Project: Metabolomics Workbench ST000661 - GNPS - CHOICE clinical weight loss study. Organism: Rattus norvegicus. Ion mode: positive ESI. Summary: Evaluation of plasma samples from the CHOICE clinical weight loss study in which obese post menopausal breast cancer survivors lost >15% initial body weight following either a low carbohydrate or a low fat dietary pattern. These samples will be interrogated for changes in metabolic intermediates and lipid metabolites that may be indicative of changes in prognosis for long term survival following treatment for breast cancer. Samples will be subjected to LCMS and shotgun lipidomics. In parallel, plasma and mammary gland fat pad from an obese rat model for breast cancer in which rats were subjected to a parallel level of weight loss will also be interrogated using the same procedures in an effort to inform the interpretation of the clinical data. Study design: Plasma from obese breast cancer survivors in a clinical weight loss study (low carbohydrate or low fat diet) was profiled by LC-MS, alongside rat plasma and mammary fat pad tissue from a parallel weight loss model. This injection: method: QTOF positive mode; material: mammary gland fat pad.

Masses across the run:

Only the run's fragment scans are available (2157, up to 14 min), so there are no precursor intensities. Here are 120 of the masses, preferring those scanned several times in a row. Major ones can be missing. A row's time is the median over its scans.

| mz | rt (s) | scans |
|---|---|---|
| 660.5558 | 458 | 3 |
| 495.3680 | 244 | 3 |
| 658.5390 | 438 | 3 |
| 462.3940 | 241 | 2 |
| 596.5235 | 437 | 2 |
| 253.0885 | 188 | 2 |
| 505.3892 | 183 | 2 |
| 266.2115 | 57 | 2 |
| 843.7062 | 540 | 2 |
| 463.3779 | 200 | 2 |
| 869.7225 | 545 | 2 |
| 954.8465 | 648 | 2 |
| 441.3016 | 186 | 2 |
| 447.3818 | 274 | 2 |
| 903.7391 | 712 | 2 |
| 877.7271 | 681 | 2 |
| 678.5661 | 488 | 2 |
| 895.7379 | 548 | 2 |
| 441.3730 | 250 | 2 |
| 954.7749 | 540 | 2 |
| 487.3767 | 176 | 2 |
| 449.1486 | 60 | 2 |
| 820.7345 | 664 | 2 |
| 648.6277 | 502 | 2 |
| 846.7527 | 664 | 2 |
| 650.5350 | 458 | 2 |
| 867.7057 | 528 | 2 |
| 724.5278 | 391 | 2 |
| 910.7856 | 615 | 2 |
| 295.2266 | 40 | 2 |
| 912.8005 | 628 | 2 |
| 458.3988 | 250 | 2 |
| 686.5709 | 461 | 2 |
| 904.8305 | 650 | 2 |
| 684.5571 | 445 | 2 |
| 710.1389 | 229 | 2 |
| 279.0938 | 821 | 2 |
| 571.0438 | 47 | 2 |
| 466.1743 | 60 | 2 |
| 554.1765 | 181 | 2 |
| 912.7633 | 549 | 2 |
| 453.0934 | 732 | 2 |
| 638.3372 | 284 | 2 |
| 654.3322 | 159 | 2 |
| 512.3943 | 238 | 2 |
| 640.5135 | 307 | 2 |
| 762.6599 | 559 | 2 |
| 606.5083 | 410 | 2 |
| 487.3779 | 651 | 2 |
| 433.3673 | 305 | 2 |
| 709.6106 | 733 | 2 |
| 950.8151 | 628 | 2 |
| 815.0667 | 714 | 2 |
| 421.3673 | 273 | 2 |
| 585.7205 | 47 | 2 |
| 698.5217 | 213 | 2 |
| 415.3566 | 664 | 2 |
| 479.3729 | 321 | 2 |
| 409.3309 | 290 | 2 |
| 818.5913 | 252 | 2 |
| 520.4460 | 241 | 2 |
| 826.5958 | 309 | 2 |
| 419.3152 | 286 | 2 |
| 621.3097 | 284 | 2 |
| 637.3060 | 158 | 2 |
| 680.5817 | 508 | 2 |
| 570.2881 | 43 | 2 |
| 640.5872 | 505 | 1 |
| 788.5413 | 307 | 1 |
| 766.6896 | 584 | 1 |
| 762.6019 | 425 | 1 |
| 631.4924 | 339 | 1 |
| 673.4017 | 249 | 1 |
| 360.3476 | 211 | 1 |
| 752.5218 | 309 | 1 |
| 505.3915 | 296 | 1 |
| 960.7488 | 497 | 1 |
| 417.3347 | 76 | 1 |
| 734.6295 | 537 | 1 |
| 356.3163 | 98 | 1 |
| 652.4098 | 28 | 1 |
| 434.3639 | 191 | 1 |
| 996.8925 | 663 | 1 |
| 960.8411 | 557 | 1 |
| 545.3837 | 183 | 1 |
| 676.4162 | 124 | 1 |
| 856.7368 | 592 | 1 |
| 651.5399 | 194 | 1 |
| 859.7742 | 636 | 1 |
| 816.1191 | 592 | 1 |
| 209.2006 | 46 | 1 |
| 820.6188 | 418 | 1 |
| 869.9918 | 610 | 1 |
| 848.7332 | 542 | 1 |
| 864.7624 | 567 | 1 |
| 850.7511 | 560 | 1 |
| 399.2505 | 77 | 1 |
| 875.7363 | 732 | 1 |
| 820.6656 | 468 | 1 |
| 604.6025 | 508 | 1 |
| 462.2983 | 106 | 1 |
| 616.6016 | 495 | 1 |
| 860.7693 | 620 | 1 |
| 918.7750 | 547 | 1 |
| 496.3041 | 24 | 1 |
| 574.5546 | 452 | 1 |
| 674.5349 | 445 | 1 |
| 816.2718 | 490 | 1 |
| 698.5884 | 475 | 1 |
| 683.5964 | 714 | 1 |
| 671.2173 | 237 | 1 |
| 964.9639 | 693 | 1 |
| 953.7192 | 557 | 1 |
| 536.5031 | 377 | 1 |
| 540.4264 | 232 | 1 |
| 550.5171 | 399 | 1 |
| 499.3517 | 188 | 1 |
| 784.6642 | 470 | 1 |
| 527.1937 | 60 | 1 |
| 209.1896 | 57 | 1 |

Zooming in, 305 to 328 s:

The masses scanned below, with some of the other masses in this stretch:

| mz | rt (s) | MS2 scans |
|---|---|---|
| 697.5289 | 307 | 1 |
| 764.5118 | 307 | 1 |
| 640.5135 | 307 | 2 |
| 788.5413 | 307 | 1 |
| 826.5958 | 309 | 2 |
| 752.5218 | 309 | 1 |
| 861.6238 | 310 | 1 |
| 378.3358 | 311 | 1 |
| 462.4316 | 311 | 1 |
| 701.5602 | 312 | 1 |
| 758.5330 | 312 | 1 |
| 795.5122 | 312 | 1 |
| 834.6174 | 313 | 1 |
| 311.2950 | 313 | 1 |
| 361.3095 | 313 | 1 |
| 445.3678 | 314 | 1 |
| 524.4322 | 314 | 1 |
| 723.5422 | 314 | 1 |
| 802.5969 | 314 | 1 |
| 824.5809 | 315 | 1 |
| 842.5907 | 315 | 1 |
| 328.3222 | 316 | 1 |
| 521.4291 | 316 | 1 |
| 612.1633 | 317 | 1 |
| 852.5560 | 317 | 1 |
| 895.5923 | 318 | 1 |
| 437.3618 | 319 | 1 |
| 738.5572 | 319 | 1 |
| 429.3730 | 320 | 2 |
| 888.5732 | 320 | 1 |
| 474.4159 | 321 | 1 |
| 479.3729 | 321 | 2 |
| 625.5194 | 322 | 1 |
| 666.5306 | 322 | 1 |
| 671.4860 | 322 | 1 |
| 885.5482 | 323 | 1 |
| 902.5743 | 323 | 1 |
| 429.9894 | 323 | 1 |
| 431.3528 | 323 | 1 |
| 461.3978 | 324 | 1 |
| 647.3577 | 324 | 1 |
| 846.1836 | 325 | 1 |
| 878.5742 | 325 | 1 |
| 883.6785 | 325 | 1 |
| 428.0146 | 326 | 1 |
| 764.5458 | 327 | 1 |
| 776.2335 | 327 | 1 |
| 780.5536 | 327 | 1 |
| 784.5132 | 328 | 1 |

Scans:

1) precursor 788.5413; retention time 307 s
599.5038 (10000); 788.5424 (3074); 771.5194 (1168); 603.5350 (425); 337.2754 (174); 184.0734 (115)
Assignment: [M+NH4]+ of PG 36:4, C42H75O10P (rule-based lipid annotation).

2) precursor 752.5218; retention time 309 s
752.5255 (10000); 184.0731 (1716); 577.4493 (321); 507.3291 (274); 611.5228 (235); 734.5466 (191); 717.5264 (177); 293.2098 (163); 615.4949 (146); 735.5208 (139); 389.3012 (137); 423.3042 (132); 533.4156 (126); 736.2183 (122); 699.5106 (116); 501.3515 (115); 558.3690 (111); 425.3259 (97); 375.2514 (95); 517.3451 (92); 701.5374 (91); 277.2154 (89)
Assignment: Level 3: PC 34:5 | C42H74NO8P | [M+H]+.

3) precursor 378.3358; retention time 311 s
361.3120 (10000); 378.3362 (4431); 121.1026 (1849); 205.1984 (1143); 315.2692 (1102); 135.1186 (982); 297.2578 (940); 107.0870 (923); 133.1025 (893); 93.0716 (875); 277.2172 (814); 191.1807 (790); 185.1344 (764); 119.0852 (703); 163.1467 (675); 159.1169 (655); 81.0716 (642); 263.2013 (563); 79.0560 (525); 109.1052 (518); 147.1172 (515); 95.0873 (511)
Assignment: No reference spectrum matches. Ranked ion formulas (unconfirmed): C24H44NO2+ 0.79. Losses from the precursor: NH3 to 361.3120. Low-mass fragments fit 159.1169 C12H15+, 147.1172 C11H15+, 119.0852 C9H11+.

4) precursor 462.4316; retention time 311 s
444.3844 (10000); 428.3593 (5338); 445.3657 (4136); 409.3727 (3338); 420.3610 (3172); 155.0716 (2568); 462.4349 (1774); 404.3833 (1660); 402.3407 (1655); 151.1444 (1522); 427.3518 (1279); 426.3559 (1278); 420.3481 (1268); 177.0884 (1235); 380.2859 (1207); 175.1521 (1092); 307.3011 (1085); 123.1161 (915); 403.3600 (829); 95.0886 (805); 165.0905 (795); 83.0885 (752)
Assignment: Tentative composition C30H56NO2+. The call may need more than this one scan.

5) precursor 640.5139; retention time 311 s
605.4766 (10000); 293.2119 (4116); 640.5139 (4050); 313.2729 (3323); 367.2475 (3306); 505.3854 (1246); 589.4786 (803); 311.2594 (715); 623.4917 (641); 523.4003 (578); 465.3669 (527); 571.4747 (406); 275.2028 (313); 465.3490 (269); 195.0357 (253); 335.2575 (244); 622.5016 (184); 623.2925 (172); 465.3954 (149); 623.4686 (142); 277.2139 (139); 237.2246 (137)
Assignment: Likely formula C37H66O7 ([M+NH4]+, ion C37H70NO7+). Estimated probability 0.77.

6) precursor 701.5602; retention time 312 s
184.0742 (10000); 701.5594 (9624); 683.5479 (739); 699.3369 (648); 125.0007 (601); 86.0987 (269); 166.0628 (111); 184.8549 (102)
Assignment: Assigned ions: 683.5479 C39H76N2O5P+, 184.0742 C5H15NO4P+, 125.0007 C2H6O4P+. [M+H]+ of SM 34:2;O2, C39H77N2O6P (rule-based lipid annotation).

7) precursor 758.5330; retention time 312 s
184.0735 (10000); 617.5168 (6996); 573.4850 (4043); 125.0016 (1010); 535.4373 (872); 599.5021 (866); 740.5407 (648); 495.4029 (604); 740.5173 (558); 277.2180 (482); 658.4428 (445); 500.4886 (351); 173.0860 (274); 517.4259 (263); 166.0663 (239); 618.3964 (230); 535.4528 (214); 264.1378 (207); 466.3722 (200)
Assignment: Assigned ions: 617.5168 C39H69O5+, 573.4850 C37H65O4+, 535.4373 C33H59O5+, 184.0735 C5H15NO4P+. Tentative composition C41H77NO9P+. Estimated probability 0.65.

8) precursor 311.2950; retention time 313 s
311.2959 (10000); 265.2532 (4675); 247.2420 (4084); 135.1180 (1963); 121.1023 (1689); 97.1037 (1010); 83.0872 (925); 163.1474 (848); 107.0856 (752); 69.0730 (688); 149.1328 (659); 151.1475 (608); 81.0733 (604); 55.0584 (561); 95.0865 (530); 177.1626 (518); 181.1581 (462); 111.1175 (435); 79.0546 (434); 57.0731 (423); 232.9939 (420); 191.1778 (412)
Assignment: The ion is C20H39O2+. Estimated probability 1.00.

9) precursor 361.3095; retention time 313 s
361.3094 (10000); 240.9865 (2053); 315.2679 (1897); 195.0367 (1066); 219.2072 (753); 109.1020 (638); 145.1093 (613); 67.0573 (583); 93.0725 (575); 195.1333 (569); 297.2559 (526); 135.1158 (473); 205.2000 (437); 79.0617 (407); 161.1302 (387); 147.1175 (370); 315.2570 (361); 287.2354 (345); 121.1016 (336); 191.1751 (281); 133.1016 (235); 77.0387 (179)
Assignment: Tentative composition C24H41O2+. Another ion of the same compound would help confirm this.

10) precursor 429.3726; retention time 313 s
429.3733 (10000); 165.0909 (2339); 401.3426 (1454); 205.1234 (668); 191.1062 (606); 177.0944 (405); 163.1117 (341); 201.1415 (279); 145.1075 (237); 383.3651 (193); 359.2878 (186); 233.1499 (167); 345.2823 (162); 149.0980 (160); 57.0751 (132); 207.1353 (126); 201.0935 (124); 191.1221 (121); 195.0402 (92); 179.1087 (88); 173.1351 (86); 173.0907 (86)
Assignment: The ion is C29H49O2+. Estimated probability 0.99.

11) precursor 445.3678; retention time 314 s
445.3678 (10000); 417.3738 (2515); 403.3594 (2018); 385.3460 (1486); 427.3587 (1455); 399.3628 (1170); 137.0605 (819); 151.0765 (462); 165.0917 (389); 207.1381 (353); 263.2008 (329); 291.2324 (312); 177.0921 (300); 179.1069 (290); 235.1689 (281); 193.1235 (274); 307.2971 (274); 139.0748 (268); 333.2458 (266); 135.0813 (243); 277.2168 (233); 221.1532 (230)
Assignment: The ion is C29H49O3+. Estimated probability 0.97.

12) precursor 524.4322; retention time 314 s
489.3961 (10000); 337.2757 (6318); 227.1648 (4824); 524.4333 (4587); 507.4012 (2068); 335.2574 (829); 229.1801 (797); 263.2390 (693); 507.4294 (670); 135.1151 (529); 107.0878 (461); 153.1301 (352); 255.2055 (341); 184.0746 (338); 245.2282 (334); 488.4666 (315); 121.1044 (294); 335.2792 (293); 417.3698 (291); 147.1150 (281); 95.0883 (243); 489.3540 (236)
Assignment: Assigned product ions: 489.3961 C31H53O4+, 337.2757 C21H37O3+, 335.2574 C21H35O3+, 263.2390 C18H31O+, 229.1801 C13H25O3+, 227.1648 C13H23O3+. DG 10:1_18:2, C31H54O5, [M+NH4]+; diacylglycerol by its class-specific fragments.

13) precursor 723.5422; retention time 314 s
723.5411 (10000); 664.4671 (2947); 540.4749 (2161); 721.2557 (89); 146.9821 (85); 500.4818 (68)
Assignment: Elutes with scan 6, and the two masses fit one molecule, C39H77N2O6P, as [M+H]+ there and [M+Na]+ here. A weak lead: SM 34:2;O2, C39H77N2O6P, [M+Na]+. Estimated probability 0.55.

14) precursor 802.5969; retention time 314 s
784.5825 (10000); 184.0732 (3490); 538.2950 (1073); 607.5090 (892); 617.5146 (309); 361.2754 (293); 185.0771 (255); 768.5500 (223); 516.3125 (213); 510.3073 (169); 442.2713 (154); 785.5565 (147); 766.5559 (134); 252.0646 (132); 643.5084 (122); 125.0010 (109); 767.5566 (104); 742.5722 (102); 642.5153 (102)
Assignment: Peaks explained: 784.5825 C44H83NO8P+, 184.0732 C5H15NO4P+. Likely formula C44H84NO9P ([M+H]+, ion C44H85NO9P+). Estimated probability 0.77.

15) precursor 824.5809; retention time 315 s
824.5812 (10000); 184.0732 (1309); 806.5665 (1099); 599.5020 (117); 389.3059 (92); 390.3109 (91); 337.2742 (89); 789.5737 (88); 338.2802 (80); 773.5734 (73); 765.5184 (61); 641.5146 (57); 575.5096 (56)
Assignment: Appears at about the same time as scan 14, and the two masses fit one molecule, C44H84NO9P, as [M+H]+ there and [M+Na]+ here. From this scan alone: Likely formula C46H82NO9P ([M+H]+, ion C46H83NO9P+). Estimated probability 0.76. Likely class: Glycerophospholipids. A better scan would help confirm this.

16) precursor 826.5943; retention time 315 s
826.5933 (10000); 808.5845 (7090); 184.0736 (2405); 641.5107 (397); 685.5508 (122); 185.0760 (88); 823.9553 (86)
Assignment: Likely formula C46H84NO9P ([M+H]+, ion C46H85NO9P+). A better scan would help confirm this. Estimated probability 0.79.

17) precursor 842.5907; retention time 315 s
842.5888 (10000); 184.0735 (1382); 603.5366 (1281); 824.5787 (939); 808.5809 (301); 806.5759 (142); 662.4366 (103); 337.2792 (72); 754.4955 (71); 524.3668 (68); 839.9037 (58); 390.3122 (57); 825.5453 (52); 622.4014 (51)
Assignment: A weak lead: PC 38:4;O2, C46H84NO10P, [M+H]+. Estimated probability 0.63.

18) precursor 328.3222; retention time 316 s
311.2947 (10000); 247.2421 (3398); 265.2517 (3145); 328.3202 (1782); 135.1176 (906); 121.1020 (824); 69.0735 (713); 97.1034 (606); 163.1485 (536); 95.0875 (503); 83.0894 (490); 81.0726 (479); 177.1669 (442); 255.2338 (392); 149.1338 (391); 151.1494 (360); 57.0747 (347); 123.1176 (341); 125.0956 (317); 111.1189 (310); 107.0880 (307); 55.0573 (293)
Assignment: Probably FA 18:1 ethyl ester, C20H38O2, as [M+NH4]+. Estimated probability 0.72.

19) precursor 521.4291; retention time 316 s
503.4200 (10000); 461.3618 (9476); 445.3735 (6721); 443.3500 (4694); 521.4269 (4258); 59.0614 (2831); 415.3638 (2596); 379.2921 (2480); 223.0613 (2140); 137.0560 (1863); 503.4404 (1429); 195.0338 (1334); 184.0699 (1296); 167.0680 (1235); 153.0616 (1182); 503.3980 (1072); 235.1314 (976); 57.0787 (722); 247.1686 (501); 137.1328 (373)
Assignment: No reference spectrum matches. Formula: undetermined. Losses from the precursor: H2O to 503.4200. Low-mass fragments fit 59.0614 C2H7N2+.

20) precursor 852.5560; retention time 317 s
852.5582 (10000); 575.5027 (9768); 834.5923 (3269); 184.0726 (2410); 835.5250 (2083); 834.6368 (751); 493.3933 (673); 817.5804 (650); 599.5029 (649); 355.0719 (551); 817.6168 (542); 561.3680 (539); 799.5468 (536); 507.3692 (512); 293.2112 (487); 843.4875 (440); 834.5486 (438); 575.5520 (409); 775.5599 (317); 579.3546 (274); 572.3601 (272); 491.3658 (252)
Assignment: The ion is C43H83NO13P+. Estimated probability 0.94. Likely class: Glycerophospholipids. A better scan would help confirm this.

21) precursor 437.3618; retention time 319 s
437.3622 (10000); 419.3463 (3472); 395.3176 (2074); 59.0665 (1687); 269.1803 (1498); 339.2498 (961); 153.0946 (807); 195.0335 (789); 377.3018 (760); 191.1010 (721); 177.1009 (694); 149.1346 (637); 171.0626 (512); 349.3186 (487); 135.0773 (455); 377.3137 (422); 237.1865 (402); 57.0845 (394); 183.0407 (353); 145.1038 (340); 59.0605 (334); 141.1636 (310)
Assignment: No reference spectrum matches. Formula: undetermined. Losses from the precursor: C3H6 to 395.3176. Low-mass fragments fit 141.1636 C10H21+, 59.0605 C2H7N2+.

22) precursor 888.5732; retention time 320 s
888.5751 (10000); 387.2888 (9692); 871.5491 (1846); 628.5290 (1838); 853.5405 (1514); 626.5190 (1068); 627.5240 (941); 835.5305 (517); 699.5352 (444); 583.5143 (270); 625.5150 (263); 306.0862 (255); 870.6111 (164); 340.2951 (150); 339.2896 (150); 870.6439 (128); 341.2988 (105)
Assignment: Likely formula C50H79O10P ([M+NH4]+, ion C50H83NO10P+). Estimated probability 0.88.

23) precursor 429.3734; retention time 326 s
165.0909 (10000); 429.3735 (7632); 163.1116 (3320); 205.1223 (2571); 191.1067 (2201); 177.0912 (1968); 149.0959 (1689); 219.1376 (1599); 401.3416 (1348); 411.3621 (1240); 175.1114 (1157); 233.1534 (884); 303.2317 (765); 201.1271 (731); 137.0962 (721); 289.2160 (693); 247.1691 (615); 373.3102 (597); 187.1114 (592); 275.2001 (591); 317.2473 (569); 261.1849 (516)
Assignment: The ion is C29H49O2+. Estimated probability 0.99.

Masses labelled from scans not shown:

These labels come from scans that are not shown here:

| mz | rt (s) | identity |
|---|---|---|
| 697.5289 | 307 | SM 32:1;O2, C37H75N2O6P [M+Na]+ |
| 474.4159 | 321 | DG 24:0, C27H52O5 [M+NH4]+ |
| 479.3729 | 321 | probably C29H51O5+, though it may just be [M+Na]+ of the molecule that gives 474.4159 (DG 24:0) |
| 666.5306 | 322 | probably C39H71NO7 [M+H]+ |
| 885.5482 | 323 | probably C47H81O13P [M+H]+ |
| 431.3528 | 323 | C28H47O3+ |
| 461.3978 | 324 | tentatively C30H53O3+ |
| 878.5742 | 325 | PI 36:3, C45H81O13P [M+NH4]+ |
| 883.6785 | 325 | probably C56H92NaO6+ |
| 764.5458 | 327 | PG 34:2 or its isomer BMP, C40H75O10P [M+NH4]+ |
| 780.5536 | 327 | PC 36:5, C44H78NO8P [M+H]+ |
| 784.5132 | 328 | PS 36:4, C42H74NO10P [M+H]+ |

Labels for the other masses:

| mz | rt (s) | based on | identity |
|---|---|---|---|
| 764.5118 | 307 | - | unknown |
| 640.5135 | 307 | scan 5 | probably C37H66O7 [M+NH4]+ |
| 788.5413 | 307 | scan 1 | PG 36:4 or its isomer BMP, C42H75O10P [M+NH4]+ |
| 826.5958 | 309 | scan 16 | probably C46H84NO9P [M+H]+ |
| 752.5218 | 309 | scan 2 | PC 34:5, C42H74NO8P [M+H]+ |
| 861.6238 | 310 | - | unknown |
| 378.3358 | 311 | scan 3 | unknown |
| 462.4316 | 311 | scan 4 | tentatively C30H56NO2+ |
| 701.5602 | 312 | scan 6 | SM 34:2;O2, C39H77N2O6P [M+H]+ |
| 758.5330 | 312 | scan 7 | tentatively C41H77NO9P+ |
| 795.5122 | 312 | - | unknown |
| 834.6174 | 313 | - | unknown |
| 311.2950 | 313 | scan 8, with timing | probably [M+H]+ of the molecule that gives 328.3222 (likely FA 18:1 ethyl ester) |
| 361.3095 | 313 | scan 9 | tentatively C24H41O2+ |
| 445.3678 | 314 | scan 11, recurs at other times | C29H49O3+ (perhaps background, or a peak's tail) |
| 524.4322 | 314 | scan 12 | DG 10:1_18:2, C31H54O5 [M+NH4]+ |
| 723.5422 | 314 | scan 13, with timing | probably [M+Na]+ of the molecule that gives 701.5602 (SM 34:2;O2) |
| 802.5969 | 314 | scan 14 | probably C44H84NO9P [M+H]+ |
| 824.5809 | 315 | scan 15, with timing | probably [M+H-H2O]+ of the molecule that gives 842.5907 (tentatively PC 38:4;O2) |
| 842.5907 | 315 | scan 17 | tentatively PC 38:4;O2, C46H84NO10P [M+H]+ |
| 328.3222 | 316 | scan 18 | likely FA 18:1 ethyl ester, C20H38O2 [M+NH4]+ |
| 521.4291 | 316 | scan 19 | unknown |
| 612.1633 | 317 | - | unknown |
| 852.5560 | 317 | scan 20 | probably C43H83NO13P+ |
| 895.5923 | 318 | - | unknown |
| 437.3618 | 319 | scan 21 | unknown |
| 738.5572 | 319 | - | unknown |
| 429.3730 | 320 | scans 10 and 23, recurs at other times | C29H49O2+ (perhaps background, or a peak's tail) |
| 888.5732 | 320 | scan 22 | probably C50H79O10P [M+NH4]+ |
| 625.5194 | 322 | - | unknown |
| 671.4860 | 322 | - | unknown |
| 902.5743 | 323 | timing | probably [M+NH4]+ of the molecule that gives 885.5482 (C47H81O13P) |
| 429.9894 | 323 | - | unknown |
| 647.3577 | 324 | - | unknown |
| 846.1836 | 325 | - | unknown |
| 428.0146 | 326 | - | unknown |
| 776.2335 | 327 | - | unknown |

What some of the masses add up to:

- At 312 s, 2 masses probably come from one molecule, SM 34:2;O2 (C39H77N2O6P): 701.5602 [M+H]+ and 723.5422 [M+Na]+.
- At 315 s, 2 masses probably come from one molecule, tentatively PC 38:4;O2 (C46H84NO10P): 842.5907 [M+H]+ and 824.5809 [M+H-H2O]+.
- At 316 s, 2 masses probably come from one molecule, likely FA 18:1 ethyl ester (C20H38O2): 328.3222 [M+NH4]+ and 311.2950 [M+H]+.
- At 323 s, 2 masses probably come from one molecule, C47H81O13P: 885.5482 [M+H]+ and 902.5743 [M+NH4]+.